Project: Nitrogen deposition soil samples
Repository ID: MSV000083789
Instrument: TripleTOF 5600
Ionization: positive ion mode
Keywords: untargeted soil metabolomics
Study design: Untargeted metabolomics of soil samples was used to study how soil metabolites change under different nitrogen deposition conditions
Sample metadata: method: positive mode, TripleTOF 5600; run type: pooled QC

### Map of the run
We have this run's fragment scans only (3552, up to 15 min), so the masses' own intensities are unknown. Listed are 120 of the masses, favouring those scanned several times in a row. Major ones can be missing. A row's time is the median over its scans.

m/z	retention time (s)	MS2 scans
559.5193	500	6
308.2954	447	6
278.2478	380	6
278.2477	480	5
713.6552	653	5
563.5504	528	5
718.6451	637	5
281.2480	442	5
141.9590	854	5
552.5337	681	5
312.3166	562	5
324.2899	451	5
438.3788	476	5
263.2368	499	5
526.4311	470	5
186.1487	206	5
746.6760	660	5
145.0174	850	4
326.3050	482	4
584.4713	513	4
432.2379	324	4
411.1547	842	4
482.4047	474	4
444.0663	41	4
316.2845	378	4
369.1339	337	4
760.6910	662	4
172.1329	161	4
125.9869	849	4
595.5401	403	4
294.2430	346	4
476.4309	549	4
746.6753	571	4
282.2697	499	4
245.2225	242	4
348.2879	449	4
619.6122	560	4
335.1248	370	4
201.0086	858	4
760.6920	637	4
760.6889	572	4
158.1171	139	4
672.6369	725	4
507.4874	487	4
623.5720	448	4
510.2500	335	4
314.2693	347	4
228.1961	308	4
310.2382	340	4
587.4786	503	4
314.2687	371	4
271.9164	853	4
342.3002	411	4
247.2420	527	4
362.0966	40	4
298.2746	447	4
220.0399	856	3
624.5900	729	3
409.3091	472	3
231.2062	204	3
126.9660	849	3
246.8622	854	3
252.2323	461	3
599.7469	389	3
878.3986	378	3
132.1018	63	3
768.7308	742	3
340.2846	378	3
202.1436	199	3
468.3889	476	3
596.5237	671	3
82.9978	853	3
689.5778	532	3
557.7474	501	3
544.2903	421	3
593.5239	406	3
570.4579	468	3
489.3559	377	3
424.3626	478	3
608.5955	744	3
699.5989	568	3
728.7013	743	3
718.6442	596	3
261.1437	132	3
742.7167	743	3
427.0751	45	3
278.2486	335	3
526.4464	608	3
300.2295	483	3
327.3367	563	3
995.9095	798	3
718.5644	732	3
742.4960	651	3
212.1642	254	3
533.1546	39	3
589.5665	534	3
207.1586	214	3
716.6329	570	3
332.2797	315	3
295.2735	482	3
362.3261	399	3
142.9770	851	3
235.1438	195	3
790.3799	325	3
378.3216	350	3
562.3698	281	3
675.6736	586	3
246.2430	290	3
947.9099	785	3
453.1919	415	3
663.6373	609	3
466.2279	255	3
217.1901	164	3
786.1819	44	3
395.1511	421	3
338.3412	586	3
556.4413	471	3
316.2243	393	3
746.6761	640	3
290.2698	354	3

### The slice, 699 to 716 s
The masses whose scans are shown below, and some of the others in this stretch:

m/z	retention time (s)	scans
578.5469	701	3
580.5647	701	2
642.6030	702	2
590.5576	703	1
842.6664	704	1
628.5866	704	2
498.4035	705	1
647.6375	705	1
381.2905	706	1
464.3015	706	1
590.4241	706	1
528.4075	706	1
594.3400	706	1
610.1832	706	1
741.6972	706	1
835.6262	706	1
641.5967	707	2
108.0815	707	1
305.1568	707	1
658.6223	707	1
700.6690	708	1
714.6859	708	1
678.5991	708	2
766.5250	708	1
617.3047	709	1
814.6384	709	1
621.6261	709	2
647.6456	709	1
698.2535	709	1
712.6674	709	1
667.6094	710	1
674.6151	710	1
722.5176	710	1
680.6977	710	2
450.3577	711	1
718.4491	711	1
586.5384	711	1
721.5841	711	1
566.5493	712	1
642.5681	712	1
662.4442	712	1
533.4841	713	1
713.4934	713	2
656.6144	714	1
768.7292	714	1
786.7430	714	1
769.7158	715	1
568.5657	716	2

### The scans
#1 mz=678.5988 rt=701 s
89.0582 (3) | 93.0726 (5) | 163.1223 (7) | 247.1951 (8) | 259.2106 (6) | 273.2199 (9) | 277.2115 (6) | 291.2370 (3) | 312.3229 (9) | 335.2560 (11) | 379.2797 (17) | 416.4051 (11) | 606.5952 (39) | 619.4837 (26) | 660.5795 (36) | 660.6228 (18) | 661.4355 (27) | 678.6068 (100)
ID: Ion formula probably C42H80NO5+. A better scan would help confirm this.

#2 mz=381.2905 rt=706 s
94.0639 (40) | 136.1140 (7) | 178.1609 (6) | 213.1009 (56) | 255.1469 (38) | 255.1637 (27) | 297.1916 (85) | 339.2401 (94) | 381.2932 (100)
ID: Tentatively 1,3-bis[2,6-di(propan-2-yl)phenyl]urea, CC(C)c1cccc(C(C)C)c1NC(=O)Nc1c(C(C)C)cccc1C(C)C or a related isomer (C25H36N2O, [M+H]+). Estimated probability 0.52. Class: Benzene and substituted derivatives.
Fragment ions:
381.2932 C25H37N2O+ (precursor)
339.2401 C22H31N2O+ (loss of C3H6)
213.1009 C13H13N2O+
178.1609 C12H20N+
94.0639 C6H8N+
Chance of each structure for C25H36N2O [M+H]+:
1,3-bis[2,6-di(propan-2-yl)phenyl]urea, CC(C)c1cccc(C(C)C)c1NC(=O)Nc1c(C(C)C)cccc1C(C)C (37%)
not listed (63%)

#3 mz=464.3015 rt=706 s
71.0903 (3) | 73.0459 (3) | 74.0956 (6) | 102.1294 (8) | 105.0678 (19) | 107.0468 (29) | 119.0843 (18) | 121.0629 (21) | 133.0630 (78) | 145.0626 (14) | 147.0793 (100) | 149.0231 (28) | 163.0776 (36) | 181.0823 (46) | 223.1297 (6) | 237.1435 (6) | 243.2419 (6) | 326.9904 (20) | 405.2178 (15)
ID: Ion formula probably C26H42NO6+. A better scan would help confirm this. Some main peaks are unassigned, so the spectrum may be mixed.

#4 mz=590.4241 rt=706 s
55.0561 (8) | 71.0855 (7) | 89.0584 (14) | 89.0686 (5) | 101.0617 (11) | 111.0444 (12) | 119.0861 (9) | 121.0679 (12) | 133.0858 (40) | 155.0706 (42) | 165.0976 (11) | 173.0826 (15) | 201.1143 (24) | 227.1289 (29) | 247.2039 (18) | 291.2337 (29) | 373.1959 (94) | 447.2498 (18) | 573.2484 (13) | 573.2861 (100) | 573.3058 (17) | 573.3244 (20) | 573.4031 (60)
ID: Ion formula probably C31H60NO9+.

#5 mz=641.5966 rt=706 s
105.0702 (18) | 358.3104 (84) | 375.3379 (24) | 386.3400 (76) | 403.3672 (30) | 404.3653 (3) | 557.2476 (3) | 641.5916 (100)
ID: Ranked ion formulas (unconfirmed): C42H77N2O2+ 0.71. Assuming C42H77N2O2+: fragment formulas: 403.3672 C26H47N2O+, 386.3400 C26H44NO+, 375.3379 C24H43N2O+, 358.3104 C24H40NO+, 105.0702 C8H9+.

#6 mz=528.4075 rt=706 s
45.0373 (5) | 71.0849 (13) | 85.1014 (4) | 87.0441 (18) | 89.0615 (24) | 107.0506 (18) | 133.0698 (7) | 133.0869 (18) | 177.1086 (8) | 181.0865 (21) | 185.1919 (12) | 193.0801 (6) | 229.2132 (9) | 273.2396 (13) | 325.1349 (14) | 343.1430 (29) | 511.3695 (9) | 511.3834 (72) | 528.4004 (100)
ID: Mass differences fit NH3 to 511.3834. By mass alone: 87.0441 C4H7O2+, 85.1014 C6H13+, 71.0849 C5H11+.

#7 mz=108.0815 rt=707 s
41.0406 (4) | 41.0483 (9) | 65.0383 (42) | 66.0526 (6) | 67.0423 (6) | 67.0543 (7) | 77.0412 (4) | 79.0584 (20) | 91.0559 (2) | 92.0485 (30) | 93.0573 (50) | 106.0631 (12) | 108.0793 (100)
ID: C7H9N, seen as [M+H]+. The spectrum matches 2,6-Dimethylpyridine, Cc1cccc(C)n1 (MSI level 2). Ambiguous: 3,5-Dimethylpyridine (Cc1cncc(C)c1) fits too. Compound class: Pyridines and derivatives.
Fragment ions:
108.0793 C7H10N+ (precursor)
92.0485 C6H6N+ (loss of CH4)
67.0543 C5H7+ (loss of C2H3N)
65.0383 C5H5+ (loss of C2H5N)

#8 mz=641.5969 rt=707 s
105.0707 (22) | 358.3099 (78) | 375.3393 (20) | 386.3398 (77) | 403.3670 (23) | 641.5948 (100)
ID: Ion C42H77N2O2+, likely [M+H]+ of C42H76N2O2; structure open. Estimated probability 0.89.
Fragment ions:
641.5948 C42H77N2O2+ (precursor)
403.3670 C26H47N2O+
386.3398 C26H44NO+
375.3393 C24H43N2O+
358.3099 C24H40NO+
105.0707 C8H9+
Chance of each structure for C42H76N2O2 [M+H]+:
CCCCCCCCCCCCCCCCCC(=O)NCc1cccc(CNC(=O)CCCCCCCCCCCCCCC)c1 (in silico) (21%)
not listed (79%)

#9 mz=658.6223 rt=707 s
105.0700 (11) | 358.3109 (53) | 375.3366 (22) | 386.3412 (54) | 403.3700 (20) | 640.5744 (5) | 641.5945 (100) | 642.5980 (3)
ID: Appears at about the same time as scan 8, and together they fit one molecule, C42H76N2O2, as [M+H]+ there and [M+NH4]+ here. That would make the ion C42H80N3O2+.
Fragment ions:
641.5945 C42H77N2O2+ (loss of NH3)
403.3700 C26H47N2O+
386.3412 C26H44NO+
375.3366 C24H43N2O+
358.3109 C24H40NO+
105.0700 C8H9+
Chance of each structure for C42H76N2O2 [M+NH4]+:
CCCCCCCCCCCCCCCCCC(=O)NCc1cccc(CNC(=O)CCCCCCCCCCCCCCC)c1 (in silico) (20%)
not listed (80%)

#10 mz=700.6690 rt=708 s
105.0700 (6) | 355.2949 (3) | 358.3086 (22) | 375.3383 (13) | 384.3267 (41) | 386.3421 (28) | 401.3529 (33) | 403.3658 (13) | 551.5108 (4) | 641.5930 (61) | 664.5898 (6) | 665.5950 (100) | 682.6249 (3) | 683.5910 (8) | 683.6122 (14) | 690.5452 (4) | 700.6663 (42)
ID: Mass differences fit C3H9N to 641.5930. By mass alone: 105.0700 C8H9+.

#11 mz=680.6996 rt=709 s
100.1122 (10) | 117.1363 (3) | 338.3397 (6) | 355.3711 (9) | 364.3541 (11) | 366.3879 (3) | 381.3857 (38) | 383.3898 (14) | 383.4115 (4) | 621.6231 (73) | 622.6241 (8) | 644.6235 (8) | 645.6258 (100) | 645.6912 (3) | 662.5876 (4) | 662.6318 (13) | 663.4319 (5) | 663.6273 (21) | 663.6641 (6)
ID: Mass differences fit C3H9N to 621.6231. By mass alone: 100.1122 C6H14N+.

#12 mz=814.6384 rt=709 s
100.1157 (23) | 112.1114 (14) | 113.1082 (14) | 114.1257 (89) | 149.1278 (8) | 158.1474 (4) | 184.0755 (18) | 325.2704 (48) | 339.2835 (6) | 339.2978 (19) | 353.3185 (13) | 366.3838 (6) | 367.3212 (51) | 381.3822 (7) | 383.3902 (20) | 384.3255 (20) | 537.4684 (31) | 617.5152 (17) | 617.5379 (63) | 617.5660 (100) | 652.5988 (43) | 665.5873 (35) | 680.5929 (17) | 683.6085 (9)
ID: Tentatively the lipid PC 38:2 (C46H88NO8P, [M+H]+). A better scan would help confirm this. Estimated probability 0.60.
Fragment ions:
683.6085 C42H84O4P+
617.5152 C39H69O5+
384.3255 C26H42NO+
383.3902 C25H51O2+
367.3212 C23H43O3+
353.3185 C26H41+
184.0755 C12H10NO+
112.1114 C7H14N+

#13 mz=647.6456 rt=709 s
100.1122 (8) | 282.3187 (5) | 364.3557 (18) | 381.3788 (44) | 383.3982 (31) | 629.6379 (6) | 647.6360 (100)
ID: Mass differences fit H2O to 629.6379. By mass alone: 100.1122 C6H14N+.

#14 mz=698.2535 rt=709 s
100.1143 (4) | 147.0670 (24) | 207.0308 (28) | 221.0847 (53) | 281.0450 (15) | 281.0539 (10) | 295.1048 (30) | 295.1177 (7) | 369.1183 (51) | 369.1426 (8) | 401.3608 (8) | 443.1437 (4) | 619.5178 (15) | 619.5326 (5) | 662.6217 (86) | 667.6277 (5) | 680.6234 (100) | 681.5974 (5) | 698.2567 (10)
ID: Likely siloxane background ion. A better scan would help confirm this. Estimated probability 0.93.

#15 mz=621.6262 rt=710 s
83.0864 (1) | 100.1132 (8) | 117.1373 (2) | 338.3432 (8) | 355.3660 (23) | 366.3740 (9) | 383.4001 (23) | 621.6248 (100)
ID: Ion C40H81N2O2+, likely [M+H]+ of C40H80N2O2; structure open. Estimated probability 0.99. Class: Fatty Acyls.
Fragment ions:
621.6248 C40H81N2O2+ (precursor)
383.4001 C24H51N2O+
366.3740 C24H48NO+
355.3660 C22H47N2O+
338.3432 C22H44NO+
117.1373 C6H17N2+
100.1132 C6H14N+
83.0864 C6H11+
Chance of each structure for C40H80N2O2 [M+H]+:
CCCCCCCCCCCCCCCCCC(=O)NCCCCCCNC(=O)CCCCCCCCCCCCCCC (in silico) (19%)
N-[(5R)-5-(hexadecanoylamino)hexyl]octadecanamide, CCCCCCCCCCCCCCCCCC(=O)NCCCCC(C)NC(=O)CCCCCCCCCCCCCCC (7%)
N-[(2R)-6-(hexadecanoylamino)hexan-2-yl]octadecanamide, CCCCCCCCCCCCCCCCCC(=O)NC(C)CCCCNC(=O)CCCCCCCCCCCCCCC (4%)
not listed (70%)

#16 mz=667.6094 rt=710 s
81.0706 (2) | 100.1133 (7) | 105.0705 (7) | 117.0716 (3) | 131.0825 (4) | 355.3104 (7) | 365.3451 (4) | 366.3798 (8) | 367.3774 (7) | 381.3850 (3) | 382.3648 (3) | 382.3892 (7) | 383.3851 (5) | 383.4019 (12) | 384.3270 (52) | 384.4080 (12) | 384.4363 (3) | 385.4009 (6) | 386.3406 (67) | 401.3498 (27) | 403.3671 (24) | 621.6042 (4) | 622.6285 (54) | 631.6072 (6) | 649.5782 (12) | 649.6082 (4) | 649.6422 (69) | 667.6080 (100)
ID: By mass alone: 105.0705 C8H9+, 100.1133 C6H14N+.

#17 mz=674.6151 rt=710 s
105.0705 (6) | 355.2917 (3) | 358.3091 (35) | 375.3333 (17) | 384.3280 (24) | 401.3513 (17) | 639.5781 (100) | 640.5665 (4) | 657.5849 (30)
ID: Mass differences fit NH3 to 657.5849, H2O + NH3 to 639.5781. By mass alone: 105.0705 C8H9+.

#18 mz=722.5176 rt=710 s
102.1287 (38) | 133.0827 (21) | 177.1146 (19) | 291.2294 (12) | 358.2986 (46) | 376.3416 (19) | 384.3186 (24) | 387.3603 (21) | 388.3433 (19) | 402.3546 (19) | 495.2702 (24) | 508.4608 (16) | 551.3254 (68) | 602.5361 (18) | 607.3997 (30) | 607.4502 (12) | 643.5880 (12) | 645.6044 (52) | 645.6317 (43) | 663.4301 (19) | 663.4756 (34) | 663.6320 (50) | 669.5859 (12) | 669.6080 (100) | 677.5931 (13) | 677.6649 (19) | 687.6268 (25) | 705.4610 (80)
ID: By mass alone: 102.1287 C6H16N+.

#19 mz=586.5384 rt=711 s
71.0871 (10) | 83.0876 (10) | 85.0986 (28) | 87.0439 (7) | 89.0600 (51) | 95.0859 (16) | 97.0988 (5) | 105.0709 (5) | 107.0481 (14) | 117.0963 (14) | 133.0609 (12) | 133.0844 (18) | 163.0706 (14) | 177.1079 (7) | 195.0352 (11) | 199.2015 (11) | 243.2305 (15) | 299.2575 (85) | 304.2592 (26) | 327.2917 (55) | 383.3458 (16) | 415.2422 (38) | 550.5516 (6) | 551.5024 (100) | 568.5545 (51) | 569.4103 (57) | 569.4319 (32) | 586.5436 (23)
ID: The fragments point to diacylglycerol: DG 15:0_17:0, C35H68O5, [M+NH4]+.
Fragment ions:
586.5436 C35H72NO5+ (precursor)
551.5024 C35H67O4+ (loss of H2O + NH3)
327.2917 C20H39O3+
299.2575 C18H35O3+
243.2305 C15H31O2+
107.0481 C7H7O+
105.0709 C8H9+
95.0859 C7H11+
87.0439 C4H7O2+
71.0871 C5H11+

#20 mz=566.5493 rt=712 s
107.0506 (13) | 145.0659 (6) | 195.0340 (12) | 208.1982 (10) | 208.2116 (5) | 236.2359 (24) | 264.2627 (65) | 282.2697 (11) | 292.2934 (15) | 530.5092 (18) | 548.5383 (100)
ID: Likely the lipid Cer 36:1;O2 (C36H71NO3, [M+H]+). A better scan would help confirm this. Estimated probability 0.78.
Fragment ions:
548.5383 C36H70NO2+ (loss of H2O)
236.2359 C16H30N+
107.0506 C7H7O+

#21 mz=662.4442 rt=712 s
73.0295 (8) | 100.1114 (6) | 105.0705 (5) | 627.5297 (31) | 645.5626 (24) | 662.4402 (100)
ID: By mass alone: 105.0705 C8H9+, 100.1114 C6H14N+, 73.0295 C3H5O2+.

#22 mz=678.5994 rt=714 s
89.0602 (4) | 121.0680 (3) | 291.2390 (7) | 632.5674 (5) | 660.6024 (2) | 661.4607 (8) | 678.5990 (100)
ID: Ion formula probably C40H81NNaO5+. Another ion of the same compound would help confirm this. Estimated probability 0.79.

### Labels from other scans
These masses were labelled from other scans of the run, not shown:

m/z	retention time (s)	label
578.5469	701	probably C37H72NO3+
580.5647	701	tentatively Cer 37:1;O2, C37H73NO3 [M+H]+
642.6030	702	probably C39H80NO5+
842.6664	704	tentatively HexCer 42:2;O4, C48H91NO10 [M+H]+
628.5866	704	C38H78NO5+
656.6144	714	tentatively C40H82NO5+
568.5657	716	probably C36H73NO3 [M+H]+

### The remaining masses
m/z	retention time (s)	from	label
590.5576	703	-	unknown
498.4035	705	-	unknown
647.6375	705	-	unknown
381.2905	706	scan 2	tentatively 1,3-bis[2,6-di(propan-2-yl)phenyl]urea or an isomer, C25H36N2O [M+H]+, usually a lab contaminant
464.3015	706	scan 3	tentatively C26H42NO6+ (the spectrum may be mixed)
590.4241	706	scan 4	tentatively C31H60NO9+
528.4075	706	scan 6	unknown
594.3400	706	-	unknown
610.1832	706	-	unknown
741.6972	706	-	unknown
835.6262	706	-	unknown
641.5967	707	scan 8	probably C42H76N2O2 [M+H]+
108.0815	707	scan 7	putatively 2,6-Dimethylpyridine or an isomer, C7H9N [M+H]+, usually a lab contaminant
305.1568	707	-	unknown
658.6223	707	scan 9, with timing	probably [M+NH4]+ of the molecule that gives 641.5967 (C42H76N2O2)
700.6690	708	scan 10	unknown
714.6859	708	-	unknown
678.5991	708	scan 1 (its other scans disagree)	tentatively C42H80NO5+
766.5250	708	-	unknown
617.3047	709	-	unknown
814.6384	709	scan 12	tentatively PC 38:2, C46H88NO8P [M+H]+
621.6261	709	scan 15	probably C40H80N2O2 [M+H]+
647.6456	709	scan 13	unknown
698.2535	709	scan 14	probably a siloxane background ion
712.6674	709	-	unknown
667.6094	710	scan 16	unknown
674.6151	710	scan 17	unknown
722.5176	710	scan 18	unknown
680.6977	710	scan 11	unknown
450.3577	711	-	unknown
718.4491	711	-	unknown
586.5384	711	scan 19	DG 15:0_17:0, C35H68O5 [M+NH4]+
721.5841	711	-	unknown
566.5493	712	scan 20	likely Cer 36:1;O2, C36H71NO3 [M+H]+
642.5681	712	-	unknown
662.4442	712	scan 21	unknown
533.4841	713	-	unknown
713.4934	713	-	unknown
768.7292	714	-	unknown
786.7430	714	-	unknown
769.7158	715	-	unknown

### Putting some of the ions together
- At 707 s, 2 masses probably come from one molecule, C42H76N2O2: 641.5967 [M+H]+ and 658.6223 [M+NH4]+.